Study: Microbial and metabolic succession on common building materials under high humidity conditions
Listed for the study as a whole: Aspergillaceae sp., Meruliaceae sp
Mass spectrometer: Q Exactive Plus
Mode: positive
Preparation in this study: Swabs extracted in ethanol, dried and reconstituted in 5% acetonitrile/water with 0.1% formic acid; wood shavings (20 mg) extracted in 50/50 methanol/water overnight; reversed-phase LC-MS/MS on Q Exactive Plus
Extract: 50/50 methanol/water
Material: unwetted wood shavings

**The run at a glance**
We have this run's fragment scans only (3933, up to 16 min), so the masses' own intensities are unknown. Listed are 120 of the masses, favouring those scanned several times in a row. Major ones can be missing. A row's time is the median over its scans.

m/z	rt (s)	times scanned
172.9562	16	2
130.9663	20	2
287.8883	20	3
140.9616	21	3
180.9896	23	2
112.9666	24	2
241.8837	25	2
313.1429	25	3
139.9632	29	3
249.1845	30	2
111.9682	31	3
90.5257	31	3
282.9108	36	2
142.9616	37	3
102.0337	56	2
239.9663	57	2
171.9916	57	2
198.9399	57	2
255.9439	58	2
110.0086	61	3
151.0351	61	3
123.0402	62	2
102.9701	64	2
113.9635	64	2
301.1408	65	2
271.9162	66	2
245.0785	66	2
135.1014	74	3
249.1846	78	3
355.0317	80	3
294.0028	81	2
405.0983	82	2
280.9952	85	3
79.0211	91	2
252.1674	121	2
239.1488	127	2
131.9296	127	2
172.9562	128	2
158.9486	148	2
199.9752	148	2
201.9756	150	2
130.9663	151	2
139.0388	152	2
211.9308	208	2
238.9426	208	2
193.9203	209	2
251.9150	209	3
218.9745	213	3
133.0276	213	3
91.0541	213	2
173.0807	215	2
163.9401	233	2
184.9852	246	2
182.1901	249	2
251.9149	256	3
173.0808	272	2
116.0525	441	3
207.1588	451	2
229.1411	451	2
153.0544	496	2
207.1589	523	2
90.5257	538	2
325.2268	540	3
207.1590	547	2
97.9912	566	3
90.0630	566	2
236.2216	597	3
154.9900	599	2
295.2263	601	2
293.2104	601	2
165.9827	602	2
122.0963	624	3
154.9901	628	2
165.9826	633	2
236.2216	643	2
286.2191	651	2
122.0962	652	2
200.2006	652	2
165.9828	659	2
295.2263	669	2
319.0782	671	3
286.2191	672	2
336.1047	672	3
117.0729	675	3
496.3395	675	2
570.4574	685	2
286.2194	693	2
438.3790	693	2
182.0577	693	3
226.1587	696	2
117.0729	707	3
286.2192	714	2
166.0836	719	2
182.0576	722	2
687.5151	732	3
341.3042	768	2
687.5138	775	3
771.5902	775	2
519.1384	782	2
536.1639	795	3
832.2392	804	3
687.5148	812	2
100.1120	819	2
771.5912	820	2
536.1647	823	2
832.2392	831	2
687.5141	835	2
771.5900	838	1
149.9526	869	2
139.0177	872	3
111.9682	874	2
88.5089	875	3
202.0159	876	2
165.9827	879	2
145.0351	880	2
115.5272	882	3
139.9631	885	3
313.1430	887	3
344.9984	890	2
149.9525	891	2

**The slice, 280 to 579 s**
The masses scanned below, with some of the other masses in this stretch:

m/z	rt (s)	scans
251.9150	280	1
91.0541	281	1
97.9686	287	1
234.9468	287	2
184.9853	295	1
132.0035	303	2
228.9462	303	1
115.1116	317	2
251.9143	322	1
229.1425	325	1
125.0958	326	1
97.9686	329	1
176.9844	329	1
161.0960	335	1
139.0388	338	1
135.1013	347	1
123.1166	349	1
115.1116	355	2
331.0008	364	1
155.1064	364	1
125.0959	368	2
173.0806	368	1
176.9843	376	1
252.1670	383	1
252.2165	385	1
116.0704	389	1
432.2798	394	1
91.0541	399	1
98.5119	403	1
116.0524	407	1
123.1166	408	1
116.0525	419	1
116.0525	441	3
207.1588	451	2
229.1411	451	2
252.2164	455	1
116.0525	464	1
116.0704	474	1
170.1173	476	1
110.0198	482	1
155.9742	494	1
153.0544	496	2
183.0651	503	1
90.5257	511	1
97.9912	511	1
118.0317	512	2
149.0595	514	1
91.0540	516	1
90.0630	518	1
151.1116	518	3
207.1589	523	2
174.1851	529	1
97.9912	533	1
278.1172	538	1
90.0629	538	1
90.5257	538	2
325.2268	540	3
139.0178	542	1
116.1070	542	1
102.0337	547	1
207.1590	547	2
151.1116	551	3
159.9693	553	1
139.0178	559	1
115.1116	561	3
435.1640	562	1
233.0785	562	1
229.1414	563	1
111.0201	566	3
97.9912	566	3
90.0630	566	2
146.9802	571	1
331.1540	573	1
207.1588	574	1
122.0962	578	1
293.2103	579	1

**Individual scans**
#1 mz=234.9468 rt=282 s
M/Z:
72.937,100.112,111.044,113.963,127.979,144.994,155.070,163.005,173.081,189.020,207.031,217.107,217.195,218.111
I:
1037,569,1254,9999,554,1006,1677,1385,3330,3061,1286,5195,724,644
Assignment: Probably not a sample metabolite as such: iron adduct ion, FeC4H7N2O4S+. Confidence 0.74.

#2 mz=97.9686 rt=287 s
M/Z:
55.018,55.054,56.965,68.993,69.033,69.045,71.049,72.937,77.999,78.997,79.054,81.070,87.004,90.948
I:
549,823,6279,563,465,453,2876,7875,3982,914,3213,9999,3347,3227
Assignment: No annotation.

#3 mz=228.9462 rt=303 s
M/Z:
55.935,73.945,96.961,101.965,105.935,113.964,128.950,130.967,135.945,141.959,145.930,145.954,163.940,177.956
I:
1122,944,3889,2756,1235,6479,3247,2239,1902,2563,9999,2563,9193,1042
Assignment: Likely inorganic or metal-containing ion. Confidence 0.80.

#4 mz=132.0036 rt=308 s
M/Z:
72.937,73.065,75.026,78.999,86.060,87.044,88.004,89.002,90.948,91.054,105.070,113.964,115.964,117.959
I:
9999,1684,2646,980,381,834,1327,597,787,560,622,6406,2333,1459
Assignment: No annotation.

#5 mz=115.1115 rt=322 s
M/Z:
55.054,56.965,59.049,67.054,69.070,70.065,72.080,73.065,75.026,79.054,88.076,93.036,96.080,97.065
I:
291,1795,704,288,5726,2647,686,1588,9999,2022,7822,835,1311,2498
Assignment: Precursor loses C3H6 to 73.065, C2H6O to 69.070. Fragments with one fitting formula: 72.080 C4H10N+, 70.065 C4H8N+, 69.070 C5H9+, 59.049 C3H7O+. Often a marker: 70.065 (proline immonium); isomers are possible.

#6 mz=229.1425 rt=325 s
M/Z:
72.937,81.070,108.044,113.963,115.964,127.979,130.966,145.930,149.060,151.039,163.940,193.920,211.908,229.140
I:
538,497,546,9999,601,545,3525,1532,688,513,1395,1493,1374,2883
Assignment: Likely inorganic or metal-containing ion. A better scan would help confirm this. Confidence 0.75.

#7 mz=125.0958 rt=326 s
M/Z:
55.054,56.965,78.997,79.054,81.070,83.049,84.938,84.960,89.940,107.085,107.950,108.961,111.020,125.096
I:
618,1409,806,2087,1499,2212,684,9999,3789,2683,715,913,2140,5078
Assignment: Composition C8H13O+; not identified further.

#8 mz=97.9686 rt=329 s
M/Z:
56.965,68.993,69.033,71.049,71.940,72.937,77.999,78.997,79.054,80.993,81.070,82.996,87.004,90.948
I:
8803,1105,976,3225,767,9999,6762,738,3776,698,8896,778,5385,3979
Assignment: No annotation.

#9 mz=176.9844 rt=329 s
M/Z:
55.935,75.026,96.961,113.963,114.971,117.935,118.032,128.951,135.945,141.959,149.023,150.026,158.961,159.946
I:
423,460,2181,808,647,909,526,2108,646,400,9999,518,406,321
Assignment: Likely inorganic or metal-containing ion. Confidence 0.80.

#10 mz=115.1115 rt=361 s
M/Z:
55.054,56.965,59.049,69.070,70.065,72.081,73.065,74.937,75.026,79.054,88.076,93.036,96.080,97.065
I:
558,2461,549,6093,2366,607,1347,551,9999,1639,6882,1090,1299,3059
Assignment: Precursor loses C3H6 to 73.065, C2H6O to 69.070. Fragments with one fitting formula: 72.081 C4H10N+, 70.065 C4H8N+, 69.070 C5H9+, 59.049 C3H7O+, 55.054 C4H7+. Often a marker: 70.065 (proline immonium); isomers are possible.

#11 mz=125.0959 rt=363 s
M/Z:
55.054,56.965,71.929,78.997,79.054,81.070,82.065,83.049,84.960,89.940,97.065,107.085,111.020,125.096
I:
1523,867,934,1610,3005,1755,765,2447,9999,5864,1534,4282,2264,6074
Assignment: Composition C8H13O+; not identified further.

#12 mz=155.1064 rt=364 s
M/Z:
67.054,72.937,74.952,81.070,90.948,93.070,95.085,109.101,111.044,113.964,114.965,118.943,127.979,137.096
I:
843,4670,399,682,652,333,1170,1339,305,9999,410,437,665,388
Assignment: Likely formula C9H14O2 ([M+H]+, ion C9H15O2+). Some main peaks are unassigned, so the spectrum may be mixed.

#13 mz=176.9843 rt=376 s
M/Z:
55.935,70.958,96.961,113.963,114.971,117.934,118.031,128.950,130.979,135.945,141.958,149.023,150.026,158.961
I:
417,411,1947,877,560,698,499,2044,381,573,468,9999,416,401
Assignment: Likely inorganic or metal-containing ion. Confidence 0.80.

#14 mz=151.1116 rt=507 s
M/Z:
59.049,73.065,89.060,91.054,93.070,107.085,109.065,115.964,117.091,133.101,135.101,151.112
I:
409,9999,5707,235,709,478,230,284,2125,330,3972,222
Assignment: Composition C10H15O+; not identified further. Some main peaks are unassigned, so the spectrum may be mixed.

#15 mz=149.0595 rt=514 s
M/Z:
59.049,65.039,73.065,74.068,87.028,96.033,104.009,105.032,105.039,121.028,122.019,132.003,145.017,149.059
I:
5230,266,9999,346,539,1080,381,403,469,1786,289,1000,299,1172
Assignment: Composition C9H9O2+; not identified further.

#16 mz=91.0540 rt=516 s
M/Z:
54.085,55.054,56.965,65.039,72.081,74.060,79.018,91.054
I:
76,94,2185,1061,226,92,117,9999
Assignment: Fragments with one fitting formula: 65.039 C5H5+.

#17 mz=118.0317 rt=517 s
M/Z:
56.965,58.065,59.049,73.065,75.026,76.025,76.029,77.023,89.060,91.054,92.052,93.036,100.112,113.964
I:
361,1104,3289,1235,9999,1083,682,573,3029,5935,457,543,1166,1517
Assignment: Probably not a sample metabolite as such: aluminium adduct ion, AlC2H7N2O2+. Confidence 0.63.

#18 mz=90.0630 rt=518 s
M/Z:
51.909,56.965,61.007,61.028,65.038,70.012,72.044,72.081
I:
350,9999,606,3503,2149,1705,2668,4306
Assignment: Ion formula probably C4H9O2+. What was isolated is the M+1 isotope of that ion.

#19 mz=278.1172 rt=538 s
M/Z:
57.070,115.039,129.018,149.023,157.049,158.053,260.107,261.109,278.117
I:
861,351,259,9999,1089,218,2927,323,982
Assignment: Tentative formulas, best first: C10H20N3O4S+, score 0.76. The first would be C10H19N3O4S as [M+H]+. If C10H20N3O4S+: assigned ions: 260.107 C10H18N3O3S+, 157.049 C7H9O4+, 149.023 C8H5O3+, 57.070 C4H9+. Precursor loses H2O to 260.107.

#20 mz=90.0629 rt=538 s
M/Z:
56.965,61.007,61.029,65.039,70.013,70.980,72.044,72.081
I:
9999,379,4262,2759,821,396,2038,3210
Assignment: Ion formula probably C4H9O2+. What was isolated is the M+1 isotope of that ion.

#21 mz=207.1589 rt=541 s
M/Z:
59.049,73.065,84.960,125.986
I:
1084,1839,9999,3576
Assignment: Likely formula C10H22O4 ([M+H]+, ion C10H23O4+). Some main peaks are unassigned, so the spectrum may be mixed.

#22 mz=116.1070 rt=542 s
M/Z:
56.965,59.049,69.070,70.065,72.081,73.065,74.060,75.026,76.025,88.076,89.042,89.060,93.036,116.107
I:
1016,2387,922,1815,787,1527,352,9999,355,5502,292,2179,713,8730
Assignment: Composition C6H14NO+; not identified further.

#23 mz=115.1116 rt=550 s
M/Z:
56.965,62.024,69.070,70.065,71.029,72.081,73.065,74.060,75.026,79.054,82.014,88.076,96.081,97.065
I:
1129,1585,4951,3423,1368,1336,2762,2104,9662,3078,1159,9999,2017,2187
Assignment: Precursor loses C3H6 to 73.065, C2H6O to 69.070. Fragments with one fitting formula: 72.081 C4H10N+, 70.065 C4H8N+, 69.070 C5H9+. Often a marker: 70.065 (proline immonium); isomers are possible.

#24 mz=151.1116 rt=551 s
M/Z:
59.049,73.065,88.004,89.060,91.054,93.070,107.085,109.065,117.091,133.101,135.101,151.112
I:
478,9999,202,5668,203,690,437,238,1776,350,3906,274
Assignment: Composition C10H15O+; not identified further. Some main peaks are unassigned, so the spectrum may be mixed.

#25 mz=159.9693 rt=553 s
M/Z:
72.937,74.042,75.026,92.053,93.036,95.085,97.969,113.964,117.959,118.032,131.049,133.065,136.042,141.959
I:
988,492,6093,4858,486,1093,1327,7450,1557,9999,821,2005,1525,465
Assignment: Likely inorganic or metal-containing ion. Confidence 0.80.

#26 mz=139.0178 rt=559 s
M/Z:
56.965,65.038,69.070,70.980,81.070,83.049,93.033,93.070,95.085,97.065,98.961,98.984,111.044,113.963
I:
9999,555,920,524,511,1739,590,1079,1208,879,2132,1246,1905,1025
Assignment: Fragments with one fitting formula: 65.038 C5H5+.

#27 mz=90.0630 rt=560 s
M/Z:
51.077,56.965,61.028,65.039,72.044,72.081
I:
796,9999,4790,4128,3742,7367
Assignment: Ion formula probably C4H9O2+. What was isolated is the M+1 isotope of that ion.

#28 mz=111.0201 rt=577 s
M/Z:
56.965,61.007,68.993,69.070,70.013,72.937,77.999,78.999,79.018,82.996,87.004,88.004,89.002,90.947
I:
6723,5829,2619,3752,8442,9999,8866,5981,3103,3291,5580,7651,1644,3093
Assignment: Unknown.

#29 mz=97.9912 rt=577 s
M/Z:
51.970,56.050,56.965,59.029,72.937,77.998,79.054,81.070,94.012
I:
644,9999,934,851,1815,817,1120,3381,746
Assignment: Unknown.

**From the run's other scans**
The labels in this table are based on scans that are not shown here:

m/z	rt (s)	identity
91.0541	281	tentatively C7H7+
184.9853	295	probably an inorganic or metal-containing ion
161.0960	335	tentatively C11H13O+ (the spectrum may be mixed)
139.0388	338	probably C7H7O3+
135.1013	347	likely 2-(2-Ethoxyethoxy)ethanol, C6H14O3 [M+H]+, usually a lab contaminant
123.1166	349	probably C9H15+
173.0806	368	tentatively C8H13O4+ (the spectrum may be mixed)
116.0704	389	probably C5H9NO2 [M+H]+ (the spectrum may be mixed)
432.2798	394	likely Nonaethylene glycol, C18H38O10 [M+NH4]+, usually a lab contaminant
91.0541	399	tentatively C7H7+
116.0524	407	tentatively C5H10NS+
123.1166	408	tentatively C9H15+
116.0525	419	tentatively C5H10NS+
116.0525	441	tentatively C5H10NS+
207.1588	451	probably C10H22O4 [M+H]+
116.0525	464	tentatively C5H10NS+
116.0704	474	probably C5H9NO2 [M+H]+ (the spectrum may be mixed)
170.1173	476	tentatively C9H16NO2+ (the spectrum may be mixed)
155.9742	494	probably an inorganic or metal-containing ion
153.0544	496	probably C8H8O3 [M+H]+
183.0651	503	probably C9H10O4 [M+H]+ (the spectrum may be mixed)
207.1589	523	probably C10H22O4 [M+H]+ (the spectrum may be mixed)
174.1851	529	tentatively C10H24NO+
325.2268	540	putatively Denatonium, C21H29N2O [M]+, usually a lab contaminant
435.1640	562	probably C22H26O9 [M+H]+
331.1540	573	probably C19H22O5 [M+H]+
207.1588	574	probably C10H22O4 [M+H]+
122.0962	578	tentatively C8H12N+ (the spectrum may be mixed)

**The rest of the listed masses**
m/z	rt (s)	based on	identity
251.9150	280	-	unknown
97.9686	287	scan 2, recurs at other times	unknown (perhaps background, or a peak's tail)
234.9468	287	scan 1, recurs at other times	probably an iron adduct ion (perhaps background, or a peak's tail)
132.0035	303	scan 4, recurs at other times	unknown (perhaps background, or a peak's tail)
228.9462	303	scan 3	probably an inorganic or metal-containing ion
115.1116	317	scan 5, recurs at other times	unknown (perhaps background, or a peak's tail)
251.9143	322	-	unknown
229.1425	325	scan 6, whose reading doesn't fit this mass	unknown
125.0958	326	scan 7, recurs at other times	probably C8H13O+ (perhaps background, or a peak's tail)
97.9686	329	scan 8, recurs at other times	unknown (perhaps background, or a peak's tail)
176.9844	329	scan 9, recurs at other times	probably an inorganic or metal-containing ion (perhaps background, or a peak's tail)
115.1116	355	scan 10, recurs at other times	unknown (perhaps background, or a peak's tail)
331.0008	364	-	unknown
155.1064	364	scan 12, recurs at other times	probably C9H14O2 [M+H]+ (the spectrum may be mixed) (perhaps background, or a peak's tail)
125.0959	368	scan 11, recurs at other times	probably C8H13O+ (perhaps background, or a peak's tail)
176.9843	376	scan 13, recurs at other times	probably an inorganic or metal-containing ion (perhaps background, or a peak's tail)
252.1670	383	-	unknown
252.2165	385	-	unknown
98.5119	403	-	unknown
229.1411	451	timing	probably [M+Na]+ of the molecule that gives 207.1588 (C10H22O4)
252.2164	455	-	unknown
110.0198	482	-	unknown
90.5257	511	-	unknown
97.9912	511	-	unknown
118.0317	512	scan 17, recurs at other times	probably an aluminium adduct ion (perhaps background, or a peak's tail)
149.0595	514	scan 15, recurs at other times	probably C9H9O2+ (perhaps background, or a peak's tail)
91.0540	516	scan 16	unknown
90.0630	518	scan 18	perhaps an isotope peak of C4H9O2+
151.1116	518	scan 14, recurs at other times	probably C10H15O+ (the spectrum may be mixed) (perhaps background, or a peak's tail)
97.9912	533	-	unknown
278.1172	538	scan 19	unknown
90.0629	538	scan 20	perhaps an isotope peak of C4H9O2+
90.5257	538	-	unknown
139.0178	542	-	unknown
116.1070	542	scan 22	probably C6H14NO+
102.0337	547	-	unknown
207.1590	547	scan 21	probably C10H22O4 [M+H]+ (the spectrum may be mixed)
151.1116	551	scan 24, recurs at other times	probably C10H15O+ (the spectrum may be mixed) (perhaps background, or a peak's tail)
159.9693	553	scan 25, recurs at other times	probably an inorganic or metal-containing ion (perhaps background, or a peak's tail)
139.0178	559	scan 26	unknown
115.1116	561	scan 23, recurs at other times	unknown (perhaps background, or a peak's tail)
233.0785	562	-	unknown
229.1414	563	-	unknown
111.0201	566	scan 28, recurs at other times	unknown (perhaps background, or a peak's tail)
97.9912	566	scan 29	unknown
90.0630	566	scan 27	perhaps an isotope peak of C4H9O2+
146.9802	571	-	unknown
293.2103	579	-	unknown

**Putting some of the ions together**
- At 451 s, 2 masses probably come from one molecule, C10H22O4: 207.1588 [M+H]+ and 229.1411 [M+Na]+.